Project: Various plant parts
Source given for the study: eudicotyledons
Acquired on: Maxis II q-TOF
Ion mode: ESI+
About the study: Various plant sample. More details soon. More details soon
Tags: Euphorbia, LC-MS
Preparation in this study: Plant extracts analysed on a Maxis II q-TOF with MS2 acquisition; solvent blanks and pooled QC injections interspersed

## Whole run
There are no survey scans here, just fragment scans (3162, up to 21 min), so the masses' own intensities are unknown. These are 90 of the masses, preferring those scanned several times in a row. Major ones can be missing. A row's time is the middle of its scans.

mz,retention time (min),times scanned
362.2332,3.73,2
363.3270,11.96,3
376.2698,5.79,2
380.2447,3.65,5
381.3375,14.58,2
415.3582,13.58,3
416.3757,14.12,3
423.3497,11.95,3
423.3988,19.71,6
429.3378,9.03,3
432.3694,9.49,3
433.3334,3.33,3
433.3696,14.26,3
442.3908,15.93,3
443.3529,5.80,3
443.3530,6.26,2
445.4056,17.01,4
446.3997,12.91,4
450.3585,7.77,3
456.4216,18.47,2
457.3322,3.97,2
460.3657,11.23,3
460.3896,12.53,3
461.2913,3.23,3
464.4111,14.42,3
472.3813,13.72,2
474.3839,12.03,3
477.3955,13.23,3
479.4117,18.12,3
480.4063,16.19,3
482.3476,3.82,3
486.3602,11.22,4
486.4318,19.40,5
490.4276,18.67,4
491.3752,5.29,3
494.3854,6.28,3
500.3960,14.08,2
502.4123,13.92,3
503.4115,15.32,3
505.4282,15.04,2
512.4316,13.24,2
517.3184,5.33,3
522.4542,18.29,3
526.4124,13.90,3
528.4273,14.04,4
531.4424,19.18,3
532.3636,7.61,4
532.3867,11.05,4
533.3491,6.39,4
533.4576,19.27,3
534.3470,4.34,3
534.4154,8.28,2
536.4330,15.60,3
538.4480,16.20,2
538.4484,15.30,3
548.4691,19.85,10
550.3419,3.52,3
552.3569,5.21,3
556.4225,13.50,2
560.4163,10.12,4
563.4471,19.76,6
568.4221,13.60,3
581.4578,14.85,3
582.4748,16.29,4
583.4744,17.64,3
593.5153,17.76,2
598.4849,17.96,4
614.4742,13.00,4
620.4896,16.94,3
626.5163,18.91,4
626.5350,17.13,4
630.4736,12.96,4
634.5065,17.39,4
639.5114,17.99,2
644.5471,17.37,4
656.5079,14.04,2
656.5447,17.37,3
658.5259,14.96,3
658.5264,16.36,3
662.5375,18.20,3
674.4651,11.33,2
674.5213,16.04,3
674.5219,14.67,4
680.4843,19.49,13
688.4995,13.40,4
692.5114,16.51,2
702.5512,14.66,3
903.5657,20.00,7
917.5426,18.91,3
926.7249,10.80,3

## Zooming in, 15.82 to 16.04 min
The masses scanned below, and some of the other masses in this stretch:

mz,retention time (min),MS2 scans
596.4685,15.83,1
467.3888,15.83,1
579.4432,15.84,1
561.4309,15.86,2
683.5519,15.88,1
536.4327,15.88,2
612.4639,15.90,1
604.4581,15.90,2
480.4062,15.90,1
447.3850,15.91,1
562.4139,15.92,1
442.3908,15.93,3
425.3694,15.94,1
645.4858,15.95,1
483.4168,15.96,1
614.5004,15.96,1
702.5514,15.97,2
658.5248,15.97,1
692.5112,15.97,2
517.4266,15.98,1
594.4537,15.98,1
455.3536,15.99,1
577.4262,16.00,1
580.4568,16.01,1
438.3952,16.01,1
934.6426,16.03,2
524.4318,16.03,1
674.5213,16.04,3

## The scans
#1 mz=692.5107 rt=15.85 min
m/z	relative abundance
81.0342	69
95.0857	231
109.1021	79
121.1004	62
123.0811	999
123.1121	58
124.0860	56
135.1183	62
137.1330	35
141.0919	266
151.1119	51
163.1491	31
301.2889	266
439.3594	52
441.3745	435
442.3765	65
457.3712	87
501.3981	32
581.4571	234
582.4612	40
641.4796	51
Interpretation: C40H70NO8+; most likely C40H66O8 as [M+NH4]+. No structure assigned.
Peaks: 81.0342: C5H5O+ | 95.0857: C7H11+ | 109.1021: C8H13+ | 123.0811: C8H11O+ | 141.0919: C8H13O2+ | 151.1119: C10H15O+ | 301.2889: C22H37+ | 439.3594: C30H47O2+ | 441.3745: C30H49O2+ | 457.3712: C30H49O3+ | 581.4571: C38H61O4+

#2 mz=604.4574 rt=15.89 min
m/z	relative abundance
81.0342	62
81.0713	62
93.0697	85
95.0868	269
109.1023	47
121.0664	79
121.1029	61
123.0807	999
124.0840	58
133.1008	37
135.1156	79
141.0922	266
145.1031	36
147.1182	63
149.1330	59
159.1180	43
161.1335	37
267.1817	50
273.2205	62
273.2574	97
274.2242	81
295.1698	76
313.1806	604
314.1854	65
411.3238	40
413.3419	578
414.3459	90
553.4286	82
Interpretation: Best ion formula, uncertain: C36H62NO6+.
Peaks: 81.0342: C5H5O+ | 81.0713: C6H9+ | 93.0697: C7H9+ | 95.0868: C7H11+ | 109.1023: C8H13+ | 123.0807: C8H11O+ | 141.0922: C8H13O2+ | 267.1817: C12H27O6+ | 273.2574: C20H33+ | 295.1698: C20H23O2+ | 313.1806: C20H25O3+ | 413.3419: C28H45O2+

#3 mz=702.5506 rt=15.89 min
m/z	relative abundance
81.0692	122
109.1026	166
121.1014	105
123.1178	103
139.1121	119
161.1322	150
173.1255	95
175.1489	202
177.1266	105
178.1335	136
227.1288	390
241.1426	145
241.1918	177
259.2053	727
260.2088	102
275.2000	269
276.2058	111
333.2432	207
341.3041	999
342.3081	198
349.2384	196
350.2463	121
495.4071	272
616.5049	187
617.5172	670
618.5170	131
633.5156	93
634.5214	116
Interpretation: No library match. No confident formula. Small ions: 109.1026 C8H13+.

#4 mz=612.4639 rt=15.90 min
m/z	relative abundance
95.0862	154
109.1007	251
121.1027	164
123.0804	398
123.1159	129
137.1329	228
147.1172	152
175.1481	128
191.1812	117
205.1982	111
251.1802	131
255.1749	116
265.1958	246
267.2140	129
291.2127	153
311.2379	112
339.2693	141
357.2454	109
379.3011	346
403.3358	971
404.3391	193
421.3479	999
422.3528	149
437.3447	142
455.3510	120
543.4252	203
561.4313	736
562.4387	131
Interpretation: C38H62NO5+; most likely C38H58O5 as [M+NH4]+. No structure assigned.
Peaks: 95.0862: C7H11+ | 109.1007: C8H13+ | 123.0804: C8H11O+ | 137.1329: C10H17+ | 191.1812: C14H23+ | 251.1802: C19H23+ | 255.1749: C18H23O+ | 265.1958: C20H25+ | 291.2127: C22H27+ | 311.2379: C22H31O+ | 339.2693: C24H35O+ | 357.2454: C23H33O3+ | 379.3011: C27H39O+ | 403.3358: C30H43+ | 421.3479: C30H45O+ | 437.3447: C30H45O2+ | 455.3510: C30H47O3+

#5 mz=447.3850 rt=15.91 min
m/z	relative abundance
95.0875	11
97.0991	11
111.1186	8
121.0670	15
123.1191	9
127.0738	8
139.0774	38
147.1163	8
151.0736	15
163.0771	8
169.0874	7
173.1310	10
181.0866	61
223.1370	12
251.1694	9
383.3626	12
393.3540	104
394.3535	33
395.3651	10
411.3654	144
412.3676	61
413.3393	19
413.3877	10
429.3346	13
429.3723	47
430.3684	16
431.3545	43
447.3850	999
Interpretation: C29H51O3+; most likely C29H50O3 as [M+H]+. No structure assigned. A better scan would help confirm this.
Peaks: 169.0874: C9H13O3+ | 181.0866: C10H13O3+ | 393.3540: C29H45+ loss of 3 H2O | 411.3654: C29H47O+ loss of 2 H2O | 429.3723: C29H49O2+ loss of H2O | 431.3545: C28H47O3+ loss of CH4 | 447.3850: C29H51O3+ (precursor)
Candidates for C29H50O3 [M+H]+, with the chance of each: Cc1c(O)c(C)c2c(c1CO)OC(C)(CCCC(C)CCCC(C)CCCC(C)C)CC2: 0.07 | CC1=C(C)C2=C(CCC(C)(CCCC(C)CCCC(C)CCCC(C)C)O2)C(C)(O)C1=O: 0.04 | not listed: 0.89

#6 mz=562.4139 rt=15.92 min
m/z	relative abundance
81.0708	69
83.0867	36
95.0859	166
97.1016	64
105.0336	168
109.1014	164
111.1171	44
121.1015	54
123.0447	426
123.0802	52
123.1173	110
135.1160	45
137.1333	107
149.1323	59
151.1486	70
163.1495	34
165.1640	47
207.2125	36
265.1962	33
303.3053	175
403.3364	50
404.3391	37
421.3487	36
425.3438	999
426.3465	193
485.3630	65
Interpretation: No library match. Formula candidates: C33H56NO6+ 0.22. Small ions: 151.1486 C11H19+, 137.1333 C10H17+, 109.1014 C8H13+, 97.1016 C7H13+, 95.0859 C7H11+, 81.0708 C6H9+.

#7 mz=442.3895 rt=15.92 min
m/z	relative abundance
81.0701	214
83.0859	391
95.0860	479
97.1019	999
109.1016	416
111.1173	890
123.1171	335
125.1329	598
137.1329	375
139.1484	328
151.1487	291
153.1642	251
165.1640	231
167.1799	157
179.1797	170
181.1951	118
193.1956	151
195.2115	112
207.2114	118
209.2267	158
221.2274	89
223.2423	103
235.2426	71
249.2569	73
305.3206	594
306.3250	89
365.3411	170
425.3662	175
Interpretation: The ion is C26H52NO4+.
Peaks: 81.0701: C6H9+ | 83.0859: C6H11+ | 95.0860: C7H11+ | 97.1019: C7H13+ | 109.1016: C8H13+ | 111.1173: C8H15+ | 125.1329: C9H17+ | 137.1329: C10H17+ | 139.1484: C10H19+ | 151.1487: C11H19+ | 153.1642: C11H21+ | 165.1640: C12H21+ | 167.1799: C12H23+ | 179.1797: C13H23+ | 181.1951: C13H25+ | 193.1956: C14H25+ | 195.2115: C14H27+ | 207.2114: C15H27+ | 209.2267: C15H29+ | 221.2274: C16H29+ | 223.2423: C16H31+ | 235.2426: C17H31+ | 305.3206: C22H41+ | 365.3411: C24H45O2+ loss of C2H7NO2 | 425.3662: C26H49O4+ loss of NH3

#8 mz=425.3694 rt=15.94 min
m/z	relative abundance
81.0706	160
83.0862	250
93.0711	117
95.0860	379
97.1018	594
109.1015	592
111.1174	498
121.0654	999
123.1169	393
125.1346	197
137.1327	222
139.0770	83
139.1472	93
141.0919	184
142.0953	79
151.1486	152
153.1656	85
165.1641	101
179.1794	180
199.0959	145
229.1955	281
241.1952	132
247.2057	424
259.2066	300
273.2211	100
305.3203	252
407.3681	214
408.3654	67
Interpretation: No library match. No confident formula. Small ions: 165.1641 C12H21+, 151.1486 C11H19+, 141.0919 C8H13O2+, 139.0770 C8H11O2+, 137.1327 C10H17+, 111.1174 C8H15+, 109.1015 C8H13+, 97.1018 C7H13+, 95.0860 C7H11+, 93.0711 C7H9+, 83.0862 C6H11+, 81.0706 C6H9+.

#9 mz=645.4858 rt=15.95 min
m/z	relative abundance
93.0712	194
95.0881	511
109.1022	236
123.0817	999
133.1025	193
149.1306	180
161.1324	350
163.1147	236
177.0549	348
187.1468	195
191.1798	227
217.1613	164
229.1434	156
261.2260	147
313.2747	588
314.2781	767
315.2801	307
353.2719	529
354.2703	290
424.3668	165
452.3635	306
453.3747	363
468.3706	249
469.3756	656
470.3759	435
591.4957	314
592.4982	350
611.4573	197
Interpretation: Best ion formula, uncertain: C38H65N2O6+.
Peaks: 93.0712: C7H9+ | 109.1022: C8H13+ | 123.0817: C8H11O+ | 177.0549: C10H9O3+ | 191.1798: C14H23+ | 229.1434: C12H21O4+ | 313.2747: C19H37O3+ | 353.2719: C21H37O4+ | 354.2703: C23H34N2O+• | 452.3635: C26H48N2O4+• | 453.3747: C31H49O2+ | 468.3706: C27H50NO5+ | 611.4573: C38H61NO5+•

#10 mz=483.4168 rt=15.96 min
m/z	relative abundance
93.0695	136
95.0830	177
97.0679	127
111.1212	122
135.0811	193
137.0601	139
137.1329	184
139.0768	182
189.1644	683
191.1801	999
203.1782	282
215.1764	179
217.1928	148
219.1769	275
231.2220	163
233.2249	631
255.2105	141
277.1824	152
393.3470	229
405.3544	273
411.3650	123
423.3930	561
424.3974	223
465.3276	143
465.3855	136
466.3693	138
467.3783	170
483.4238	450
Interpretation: The ion is C28H55N2O4+. Another ion of the same compound would help confirm this.
Peaks: 93.0695: C7H9+ | 135.0811: C9H11O+ | 137.0601: C8H9O2+ | 137.1329: C10H17+ | 139.0768: C8H11O2+ | 189.1644: C14H21+ | 191.1801: C14H23+ | 215.1764: C11H23N2O2+ | 217.1928: C11H25N2O2+ | 233.2249: C12H29N2O2+ | 255.2105: C19H27+ | 393.3470: C24H45N2O2+ loss of C4H10O2 | 465.3855: C28H51NO4+•

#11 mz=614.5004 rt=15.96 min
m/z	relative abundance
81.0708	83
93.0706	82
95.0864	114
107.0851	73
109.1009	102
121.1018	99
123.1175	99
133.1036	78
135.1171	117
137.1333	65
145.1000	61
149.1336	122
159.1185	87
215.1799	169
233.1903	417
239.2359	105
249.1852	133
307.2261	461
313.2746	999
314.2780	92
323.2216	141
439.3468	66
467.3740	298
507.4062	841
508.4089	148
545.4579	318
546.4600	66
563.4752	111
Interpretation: Best ion formula, uncertain: C35H68NO7+.
Peaks: 81.0708: C6H9+ | 93.0706: C7H9+ | 95.0864: C7H11+ | 107.0851: C8H11+ | 109.1009: C8H13+ | 137.1333: C10H17+ | 215.1799: C16H23+ | 233.1903: C16H25O+ | 249.1852: C16H25O2+ | 307.2261: C19H31O3+ | 313.2746: C19H37O3+ | 323.2216: C19H31O4+ | 467.3740: C28H51O5+

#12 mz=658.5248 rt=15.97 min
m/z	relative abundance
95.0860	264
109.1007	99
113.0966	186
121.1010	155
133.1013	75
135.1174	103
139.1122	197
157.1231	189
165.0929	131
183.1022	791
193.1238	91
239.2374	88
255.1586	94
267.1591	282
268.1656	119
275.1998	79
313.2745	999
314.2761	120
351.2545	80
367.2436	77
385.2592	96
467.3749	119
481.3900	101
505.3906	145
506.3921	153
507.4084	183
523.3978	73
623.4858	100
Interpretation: Best ion formula, uncertain: C37H72NO8+.
Peaks: 95.0860: C7H11+ | 109.1007: C8H13+ | 113.0966: C7H13O+ | 139.1122: C9H15O+ | 157.1231: C9H17O2+ | 183.1022: C10H15O3+ | 193.1238: C12H17O2+ | 239.2374: C16H31O+ | 255.1586: C14H23O4+ | 267.1591: C15H23O4+ | 275.1998: C18H27O2+ | 313.2745: C19H37O3+ | 351.2545: C21H35O4+ | 385.2592: C21H37O6+ | 467.3749: C28H51O5+ | 481.3900: C29H53O5+

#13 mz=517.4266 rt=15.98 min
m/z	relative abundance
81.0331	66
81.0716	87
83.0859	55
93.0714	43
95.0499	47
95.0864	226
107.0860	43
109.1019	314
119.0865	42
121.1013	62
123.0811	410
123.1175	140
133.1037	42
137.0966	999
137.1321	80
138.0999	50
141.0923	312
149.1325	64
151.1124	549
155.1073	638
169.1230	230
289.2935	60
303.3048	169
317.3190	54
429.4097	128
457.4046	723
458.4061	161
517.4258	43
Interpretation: Best ion formula, uncertain: C33H57O4+.
Peaks: 81.0331: C5H5O+ | 83.0859: C6H11+ | 95.0499: C6H7O+ | 95.0864: C7H11+ | 107.0860: C8H11+ | 109.1019: C8H13+ | 119.0865: C9H11+ | 123.0811: C8H11O+ | 137.0966: C9H13O+ | 137.1321: C10H17+ | 141.0923: C8H13O2+ | 151.1124: C10H15O+ | 155.1073: C9H15O2+ | 169.1230: C10H17O2+ | 303.3048: C22H39+ | 429.4097: C30H53O+ loss of C3H4O3 | 457.4046: C31H53O2+ loss of C2H4O2 | 517.4258: C33H57O4+ (precursor)

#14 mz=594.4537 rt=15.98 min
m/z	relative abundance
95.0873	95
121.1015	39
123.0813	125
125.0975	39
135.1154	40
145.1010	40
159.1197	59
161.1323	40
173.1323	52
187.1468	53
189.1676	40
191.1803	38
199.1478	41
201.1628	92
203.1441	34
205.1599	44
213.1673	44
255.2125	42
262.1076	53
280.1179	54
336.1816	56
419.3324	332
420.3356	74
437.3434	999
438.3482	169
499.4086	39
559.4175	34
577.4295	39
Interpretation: Best ion formula, uncertain: C38H60NO4+.
Peaks: 123.0813: C8H11O+ | 145.1010: C11H13+ | 173.1323: C13H17+ | 199.1478: C15H19+ | 205.1599: C14H21O+ | 255.2125: C19H27+ | 262.1076: C14H16NO4+ | 419.3324: C30H43O+ | 437.3434: C30H45O2+

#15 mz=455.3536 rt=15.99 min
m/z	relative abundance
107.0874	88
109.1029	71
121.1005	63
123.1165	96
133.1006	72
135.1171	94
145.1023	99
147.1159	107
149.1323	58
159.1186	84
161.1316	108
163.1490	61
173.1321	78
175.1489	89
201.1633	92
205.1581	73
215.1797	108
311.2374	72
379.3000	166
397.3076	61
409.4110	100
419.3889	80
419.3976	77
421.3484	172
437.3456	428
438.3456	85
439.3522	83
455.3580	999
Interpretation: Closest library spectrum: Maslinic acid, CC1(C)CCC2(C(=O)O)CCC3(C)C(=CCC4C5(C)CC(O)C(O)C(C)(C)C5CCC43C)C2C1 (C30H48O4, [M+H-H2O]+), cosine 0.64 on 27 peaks; too weak to name it. Formula candidates: C30H47O3+ 0.95. Under C30H47O3+: peaks explained: 437.3456 C30H45O2+, 379.3000 C27H39O+, 311.2374 C22H31O+, 215.1797 C16H23+, 201.1633 C15H21+, 173.1321 C13H17+, 145.1023 C11H13+. Mass differences fit H2O to 437.3456.

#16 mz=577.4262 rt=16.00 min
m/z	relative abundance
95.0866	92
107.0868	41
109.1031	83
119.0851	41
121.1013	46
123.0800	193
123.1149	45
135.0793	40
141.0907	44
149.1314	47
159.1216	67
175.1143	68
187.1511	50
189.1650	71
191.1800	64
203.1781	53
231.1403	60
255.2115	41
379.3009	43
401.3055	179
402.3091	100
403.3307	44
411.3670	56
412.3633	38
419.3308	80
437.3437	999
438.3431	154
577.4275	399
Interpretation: Best ion formula, uncertain: C38H57O4+.
Peaks: 95.0866: C7H11+ | 107.0868: C8H11+ | 119.0851: C9H11+ | 123.0800: C8H11O+ | 141.0907: C8H13O2+ | 189.1650: C14H21+ | 191.1800: C14H23+ | 231.1403: C15H19O2+ | 255.2115: C19H27+ | 379.3009: C27H39O+ | 401.3055: C26H41O3+ | 419.3308: C30H43O+ | 437.3437: C30H45O2+ | 577.4275: C38H57O4+ (precursor)

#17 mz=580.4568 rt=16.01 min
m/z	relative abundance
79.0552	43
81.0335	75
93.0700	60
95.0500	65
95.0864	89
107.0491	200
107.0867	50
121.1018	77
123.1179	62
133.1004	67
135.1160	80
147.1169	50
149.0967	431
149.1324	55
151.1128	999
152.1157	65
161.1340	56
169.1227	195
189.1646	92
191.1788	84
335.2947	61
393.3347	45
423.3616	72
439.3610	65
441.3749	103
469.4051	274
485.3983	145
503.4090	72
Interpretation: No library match. No confident formula. Small ions: 151.1128 C10H15O+, 107.0867 C8H11+, 95.0864 C7H11+, 95.0500 C6H7O+, 93.0700 C7H9+.

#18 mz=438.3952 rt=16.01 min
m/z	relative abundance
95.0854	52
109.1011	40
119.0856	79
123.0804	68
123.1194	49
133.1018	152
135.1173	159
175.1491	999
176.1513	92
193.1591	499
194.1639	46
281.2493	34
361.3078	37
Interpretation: C27H52NO3+; most likely C27H48O3 as [M+NH4]+. No structure assigned.
Peaks: 95.0854: C7H11+ | 109.1011: C8H13+ | 119.0856: C9H11+ | 123.0804: C8H11O+ | 193.1591: C13H21O+

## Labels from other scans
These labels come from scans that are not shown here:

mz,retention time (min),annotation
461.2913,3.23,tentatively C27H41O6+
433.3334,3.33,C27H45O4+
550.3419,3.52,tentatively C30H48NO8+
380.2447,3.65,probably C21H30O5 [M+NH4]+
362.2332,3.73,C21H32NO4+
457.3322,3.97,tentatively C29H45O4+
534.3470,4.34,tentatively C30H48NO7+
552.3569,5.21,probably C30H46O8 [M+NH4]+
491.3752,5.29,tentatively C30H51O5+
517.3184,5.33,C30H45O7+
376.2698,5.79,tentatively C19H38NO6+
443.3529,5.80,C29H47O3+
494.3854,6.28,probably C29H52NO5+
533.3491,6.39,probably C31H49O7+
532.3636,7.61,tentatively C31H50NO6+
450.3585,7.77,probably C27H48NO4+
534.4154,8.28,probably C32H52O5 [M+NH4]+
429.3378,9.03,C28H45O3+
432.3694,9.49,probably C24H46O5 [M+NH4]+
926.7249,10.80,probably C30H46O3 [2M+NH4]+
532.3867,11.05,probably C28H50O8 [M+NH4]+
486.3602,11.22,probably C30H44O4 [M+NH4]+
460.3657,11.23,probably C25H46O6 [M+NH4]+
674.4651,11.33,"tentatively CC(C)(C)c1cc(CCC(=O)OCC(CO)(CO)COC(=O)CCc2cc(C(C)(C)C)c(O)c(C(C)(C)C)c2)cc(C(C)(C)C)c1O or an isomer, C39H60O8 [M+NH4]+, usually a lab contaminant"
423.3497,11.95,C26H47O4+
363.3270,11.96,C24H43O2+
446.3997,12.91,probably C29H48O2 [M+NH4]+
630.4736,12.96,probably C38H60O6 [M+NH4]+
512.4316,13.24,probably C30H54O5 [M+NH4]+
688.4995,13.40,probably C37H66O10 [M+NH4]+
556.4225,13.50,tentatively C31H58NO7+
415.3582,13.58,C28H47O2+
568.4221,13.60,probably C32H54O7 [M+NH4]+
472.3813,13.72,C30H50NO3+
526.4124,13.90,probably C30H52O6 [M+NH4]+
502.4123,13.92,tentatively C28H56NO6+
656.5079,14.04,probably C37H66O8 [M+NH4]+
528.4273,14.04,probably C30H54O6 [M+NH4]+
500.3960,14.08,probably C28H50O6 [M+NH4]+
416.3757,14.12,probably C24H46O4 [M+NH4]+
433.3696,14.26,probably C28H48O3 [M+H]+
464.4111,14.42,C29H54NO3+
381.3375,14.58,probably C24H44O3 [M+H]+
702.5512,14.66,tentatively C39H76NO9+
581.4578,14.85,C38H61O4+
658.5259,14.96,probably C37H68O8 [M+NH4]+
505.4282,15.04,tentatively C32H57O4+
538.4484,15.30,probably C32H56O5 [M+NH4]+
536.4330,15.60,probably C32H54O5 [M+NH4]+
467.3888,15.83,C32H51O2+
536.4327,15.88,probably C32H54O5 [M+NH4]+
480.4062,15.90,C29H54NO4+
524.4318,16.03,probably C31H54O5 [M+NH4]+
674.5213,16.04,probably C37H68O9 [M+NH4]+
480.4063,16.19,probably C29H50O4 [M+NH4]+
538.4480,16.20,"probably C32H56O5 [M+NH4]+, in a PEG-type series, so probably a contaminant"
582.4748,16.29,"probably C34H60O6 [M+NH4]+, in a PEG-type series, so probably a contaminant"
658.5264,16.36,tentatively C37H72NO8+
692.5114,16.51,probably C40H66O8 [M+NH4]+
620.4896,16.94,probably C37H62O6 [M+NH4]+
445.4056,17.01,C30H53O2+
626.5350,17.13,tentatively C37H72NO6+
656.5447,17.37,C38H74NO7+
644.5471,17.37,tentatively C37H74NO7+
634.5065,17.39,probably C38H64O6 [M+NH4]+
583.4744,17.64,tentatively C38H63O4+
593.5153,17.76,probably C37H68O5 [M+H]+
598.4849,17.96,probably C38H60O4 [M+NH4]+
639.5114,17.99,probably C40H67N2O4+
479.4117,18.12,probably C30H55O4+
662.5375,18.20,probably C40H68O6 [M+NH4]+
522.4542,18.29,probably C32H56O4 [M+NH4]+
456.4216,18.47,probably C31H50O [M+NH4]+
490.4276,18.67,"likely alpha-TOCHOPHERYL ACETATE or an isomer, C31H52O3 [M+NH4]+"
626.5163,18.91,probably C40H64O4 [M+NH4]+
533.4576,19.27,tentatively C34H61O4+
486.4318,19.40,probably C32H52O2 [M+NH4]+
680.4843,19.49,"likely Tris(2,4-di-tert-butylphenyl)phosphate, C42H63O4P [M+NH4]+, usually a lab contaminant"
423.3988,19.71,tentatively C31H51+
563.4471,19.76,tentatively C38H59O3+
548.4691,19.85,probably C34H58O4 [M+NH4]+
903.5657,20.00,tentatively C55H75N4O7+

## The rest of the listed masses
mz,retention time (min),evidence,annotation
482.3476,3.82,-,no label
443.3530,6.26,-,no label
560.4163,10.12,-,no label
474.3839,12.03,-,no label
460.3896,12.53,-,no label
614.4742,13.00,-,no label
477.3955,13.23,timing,probably [M+H-H2O]+ of the molecule that gives 512.4316 (C30H54O5)
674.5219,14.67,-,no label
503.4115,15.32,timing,probably [M+H-H2O]+ of the molecule that gives 538.4484 (C32H56O5)
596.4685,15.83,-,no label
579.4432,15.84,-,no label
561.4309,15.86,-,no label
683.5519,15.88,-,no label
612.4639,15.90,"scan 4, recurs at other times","probably C38H58O5 [M+NH4]+ (perhaps background, or a peak's tail)"
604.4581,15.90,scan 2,tentatively C36H62NO6+
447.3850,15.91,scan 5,probably C29H50O3 [M+H]+
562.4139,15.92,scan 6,no label
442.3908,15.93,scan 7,C26H52NO4+
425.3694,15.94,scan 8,no label
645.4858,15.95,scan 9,tentatively C38H65N2O6+
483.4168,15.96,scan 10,probably C28H55N2O4+
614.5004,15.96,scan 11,tentatively C35H68NO7+
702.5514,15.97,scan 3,no label
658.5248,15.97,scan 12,tentatively C37H72NO8+
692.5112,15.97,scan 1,probably C40H66O8 [M+NH4]+
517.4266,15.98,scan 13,tentatively C33H57O4+
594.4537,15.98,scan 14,tentatively C38H60NO4+
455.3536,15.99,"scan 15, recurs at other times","no label (perhaps background, or a peak's tail)"
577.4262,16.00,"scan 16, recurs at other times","tentatively C38H57O4+ (perhaps background, or a peak's tail)"
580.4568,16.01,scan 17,no label
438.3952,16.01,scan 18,probably C27H48O3 [M+NH4]+
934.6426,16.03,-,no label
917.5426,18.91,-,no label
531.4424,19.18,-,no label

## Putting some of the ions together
- At 13.24 min, 2 masses probably come from one molecule, C30H54O5: 512.4316 [M+NH4]+ and 477.3955 [M+H-H2O]+.
- At 15.30 min, 2 masses probably come from one molecule, C32H56O5: 538.4484 [M+NH4]+ and 503.4115 [M+H-H2O]+.